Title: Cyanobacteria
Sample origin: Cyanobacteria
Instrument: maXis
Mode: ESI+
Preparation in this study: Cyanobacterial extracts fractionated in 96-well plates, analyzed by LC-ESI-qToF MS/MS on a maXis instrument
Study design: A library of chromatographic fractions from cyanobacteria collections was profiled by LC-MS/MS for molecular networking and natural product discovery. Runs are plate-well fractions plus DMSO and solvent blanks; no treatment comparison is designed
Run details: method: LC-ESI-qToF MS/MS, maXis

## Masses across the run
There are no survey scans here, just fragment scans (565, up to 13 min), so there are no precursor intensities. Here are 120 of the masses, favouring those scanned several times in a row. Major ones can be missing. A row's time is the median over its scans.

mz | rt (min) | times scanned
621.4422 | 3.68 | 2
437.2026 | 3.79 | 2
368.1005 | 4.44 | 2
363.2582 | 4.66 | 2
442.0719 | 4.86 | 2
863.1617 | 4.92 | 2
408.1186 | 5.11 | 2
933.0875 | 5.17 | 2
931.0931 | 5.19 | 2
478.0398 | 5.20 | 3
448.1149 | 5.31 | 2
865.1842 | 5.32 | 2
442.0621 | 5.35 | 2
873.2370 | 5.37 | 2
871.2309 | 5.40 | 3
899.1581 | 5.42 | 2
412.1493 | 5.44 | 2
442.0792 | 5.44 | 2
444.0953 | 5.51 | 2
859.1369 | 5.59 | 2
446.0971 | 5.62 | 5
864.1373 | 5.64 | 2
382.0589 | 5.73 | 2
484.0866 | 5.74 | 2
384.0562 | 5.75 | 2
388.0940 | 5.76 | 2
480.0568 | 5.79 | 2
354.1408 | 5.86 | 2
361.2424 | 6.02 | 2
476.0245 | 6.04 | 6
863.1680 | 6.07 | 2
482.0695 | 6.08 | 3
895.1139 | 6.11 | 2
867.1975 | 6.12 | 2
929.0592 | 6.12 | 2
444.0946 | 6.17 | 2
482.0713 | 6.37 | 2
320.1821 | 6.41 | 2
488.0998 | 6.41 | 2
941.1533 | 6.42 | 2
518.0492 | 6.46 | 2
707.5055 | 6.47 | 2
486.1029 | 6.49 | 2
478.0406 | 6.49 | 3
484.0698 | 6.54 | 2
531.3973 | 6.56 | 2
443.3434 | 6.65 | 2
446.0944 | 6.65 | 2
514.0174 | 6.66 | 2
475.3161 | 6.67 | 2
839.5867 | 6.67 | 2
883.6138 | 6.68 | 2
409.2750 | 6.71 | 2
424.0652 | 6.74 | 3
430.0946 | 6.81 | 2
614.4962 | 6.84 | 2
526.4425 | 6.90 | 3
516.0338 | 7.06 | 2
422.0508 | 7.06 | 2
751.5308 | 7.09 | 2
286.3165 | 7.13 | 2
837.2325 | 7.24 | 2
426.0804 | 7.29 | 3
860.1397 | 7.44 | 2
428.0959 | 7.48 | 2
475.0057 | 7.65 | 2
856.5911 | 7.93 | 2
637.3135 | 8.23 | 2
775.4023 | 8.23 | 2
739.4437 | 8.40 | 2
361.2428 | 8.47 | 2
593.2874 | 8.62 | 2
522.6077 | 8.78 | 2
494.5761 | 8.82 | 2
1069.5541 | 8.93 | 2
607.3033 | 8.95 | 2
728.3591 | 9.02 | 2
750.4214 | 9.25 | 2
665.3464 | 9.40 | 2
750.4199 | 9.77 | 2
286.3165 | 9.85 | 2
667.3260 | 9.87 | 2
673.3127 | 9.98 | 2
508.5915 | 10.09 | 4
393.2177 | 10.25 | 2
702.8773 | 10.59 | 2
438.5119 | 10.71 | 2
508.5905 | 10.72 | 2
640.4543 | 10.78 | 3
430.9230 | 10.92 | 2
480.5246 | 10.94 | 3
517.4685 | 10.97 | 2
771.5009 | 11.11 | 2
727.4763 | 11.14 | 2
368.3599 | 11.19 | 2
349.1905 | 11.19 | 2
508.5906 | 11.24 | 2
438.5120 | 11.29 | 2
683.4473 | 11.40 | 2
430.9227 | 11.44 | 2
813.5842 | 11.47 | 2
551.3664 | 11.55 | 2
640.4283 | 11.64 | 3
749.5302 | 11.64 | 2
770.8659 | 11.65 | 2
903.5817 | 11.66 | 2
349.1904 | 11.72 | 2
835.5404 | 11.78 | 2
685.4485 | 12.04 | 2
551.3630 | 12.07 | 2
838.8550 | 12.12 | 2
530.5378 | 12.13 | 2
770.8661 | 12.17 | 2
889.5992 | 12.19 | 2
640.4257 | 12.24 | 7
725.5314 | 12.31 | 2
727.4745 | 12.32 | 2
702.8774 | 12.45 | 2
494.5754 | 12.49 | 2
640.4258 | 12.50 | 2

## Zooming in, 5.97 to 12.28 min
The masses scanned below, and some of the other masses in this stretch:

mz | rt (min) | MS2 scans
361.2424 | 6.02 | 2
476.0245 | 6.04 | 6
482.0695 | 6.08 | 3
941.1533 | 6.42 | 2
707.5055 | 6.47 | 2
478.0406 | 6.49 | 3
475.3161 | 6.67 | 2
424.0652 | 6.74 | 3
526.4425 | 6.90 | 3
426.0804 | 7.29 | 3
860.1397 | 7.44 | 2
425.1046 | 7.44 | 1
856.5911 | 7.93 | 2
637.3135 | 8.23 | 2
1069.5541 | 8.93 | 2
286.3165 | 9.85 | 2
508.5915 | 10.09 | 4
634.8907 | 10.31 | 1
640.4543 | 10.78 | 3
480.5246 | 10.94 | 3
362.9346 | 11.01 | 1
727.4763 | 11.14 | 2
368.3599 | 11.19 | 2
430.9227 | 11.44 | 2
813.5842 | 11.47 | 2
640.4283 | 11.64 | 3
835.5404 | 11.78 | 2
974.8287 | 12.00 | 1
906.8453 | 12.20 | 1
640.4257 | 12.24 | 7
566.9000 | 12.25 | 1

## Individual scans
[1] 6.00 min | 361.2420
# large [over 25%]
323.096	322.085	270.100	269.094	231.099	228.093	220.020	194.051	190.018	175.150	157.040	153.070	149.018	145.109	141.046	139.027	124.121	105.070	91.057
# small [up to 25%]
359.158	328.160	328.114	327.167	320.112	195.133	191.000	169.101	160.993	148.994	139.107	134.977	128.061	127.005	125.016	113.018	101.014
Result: Ion formula probably C22H33O4+. A better scan would help confirm this.

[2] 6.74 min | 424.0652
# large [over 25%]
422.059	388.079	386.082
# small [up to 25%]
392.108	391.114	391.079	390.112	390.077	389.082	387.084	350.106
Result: Reads as metal adduct ion.

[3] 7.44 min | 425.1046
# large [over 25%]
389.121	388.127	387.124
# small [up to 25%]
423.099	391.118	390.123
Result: Reads as metal adduct ion.

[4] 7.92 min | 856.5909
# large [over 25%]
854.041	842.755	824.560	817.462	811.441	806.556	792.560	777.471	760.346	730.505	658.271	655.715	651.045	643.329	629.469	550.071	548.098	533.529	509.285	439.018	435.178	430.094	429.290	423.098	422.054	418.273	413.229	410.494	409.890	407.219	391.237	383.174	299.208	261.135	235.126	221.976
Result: Ion formula probably C50H83NO8P+. A better scan would help confirm this.

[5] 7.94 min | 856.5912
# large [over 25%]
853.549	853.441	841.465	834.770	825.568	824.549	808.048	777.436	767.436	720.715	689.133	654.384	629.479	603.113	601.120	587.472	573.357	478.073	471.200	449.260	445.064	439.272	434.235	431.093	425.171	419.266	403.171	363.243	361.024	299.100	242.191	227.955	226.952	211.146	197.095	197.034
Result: Ion formula probably C50H83NO8P+. A better scan would help confirm this.

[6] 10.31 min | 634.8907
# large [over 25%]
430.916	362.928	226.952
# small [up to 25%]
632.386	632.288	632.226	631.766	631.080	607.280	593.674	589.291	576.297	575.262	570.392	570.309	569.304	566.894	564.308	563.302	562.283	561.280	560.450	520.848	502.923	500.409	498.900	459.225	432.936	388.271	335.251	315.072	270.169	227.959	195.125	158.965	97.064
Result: Reads as inorganic or metal-containing ion. A better scan would help confirm this.

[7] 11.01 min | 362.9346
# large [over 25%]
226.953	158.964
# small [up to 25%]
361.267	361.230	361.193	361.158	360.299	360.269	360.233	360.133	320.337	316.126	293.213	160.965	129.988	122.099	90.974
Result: Reads as inorganic or metal-containing ion.

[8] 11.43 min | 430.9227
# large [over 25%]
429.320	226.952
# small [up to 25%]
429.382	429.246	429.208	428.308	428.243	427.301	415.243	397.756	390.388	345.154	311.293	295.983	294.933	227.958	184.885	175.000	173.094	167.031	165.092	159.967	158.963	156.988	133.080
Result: Reads as inorganic or metal-containing ion. A better scan would help confirm this.

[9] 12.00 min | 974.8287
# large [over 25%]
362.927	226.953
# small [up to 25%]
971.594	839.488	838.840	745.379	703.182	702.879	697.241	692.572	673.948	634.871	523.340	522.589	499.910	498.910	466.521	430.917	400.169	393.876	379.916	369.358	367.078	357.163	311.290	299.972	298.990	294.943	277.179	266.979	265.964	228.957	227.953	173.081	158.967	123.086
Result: Ion formula probably C63H108NO6+. A better scan would help confirm this. Much of the strong signal is not assigned to this ion.

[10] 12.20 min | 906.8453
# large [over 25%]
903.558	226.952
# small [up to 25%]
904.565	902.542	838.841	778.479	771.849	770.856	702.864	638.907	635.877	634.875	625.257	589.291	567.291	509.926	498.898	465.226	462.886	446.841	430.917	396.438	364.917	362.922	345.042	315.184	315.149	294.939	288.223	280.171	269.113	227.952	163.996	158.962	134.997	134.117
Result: Ion formula probably C57H112NO6+. A better scan would help confirm this. Much of the strong signal is not assigned to this ion.

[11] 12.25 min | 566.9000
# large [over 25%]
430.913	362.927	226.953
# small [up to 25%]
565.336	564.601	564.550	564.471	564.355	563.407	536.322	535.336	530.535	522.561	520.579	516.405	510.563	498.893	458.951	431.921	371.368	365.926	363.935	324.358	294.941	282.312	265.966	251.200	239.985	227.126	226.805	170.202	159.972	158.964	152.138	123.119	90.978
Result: Reads as inorganic or metal-containing ion.

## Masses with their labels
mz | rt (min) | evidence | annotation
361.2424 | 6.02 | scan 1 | tentatively C22H33O4+
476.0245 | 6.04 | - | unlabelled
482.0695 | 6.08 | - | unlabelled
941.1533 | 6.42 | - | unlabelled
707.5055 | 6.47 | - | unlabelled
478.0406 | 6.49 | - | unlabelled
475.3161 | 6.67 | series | likely a PEG-type polymer or detergent, in a series 44.026 Da apart in neutral mass
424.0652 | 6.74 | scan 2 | probably a metal adduct ion
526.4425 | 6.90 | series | likely a PEG-type polymer or detergent, in a series 44.026 Da apart in neutral mass
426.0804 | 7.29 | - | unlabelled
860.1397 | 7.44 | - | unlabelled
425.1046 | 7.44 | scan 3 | probably a metal adduct ion
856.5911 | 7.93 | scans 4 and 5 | tentatively C50H83NO8P+
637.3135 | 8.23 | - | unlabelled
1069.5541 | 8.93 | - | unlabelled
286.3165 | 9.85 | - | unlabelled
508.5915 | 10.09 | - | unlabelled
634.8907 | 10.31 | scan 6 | probably an inorganic or metal-containing ion
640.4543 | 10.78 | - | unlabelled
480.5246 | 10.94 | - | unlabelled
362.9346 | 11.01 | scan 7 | probably an inorganic or metal-containing ion
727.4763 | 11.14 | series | likely a PEG-type polymer or detergent, in a series 44.026 Da apart in neutral mass
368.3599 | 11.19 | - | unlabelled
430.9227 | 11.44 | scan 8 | probably an inorganic or metal-containing ion
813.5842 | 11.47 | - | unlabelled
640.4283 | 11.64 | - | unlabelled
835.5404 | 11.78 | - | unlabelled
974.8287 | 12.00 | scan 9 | tentatively C63H108NO6+ (the spectrum may be mixed)
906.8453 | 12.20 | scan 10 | tentatively C57H112NO6+ (the spectrum may be mixed)
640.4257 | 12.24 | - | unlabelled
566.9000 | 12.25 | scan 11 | probably an inorganic or metal-containing ion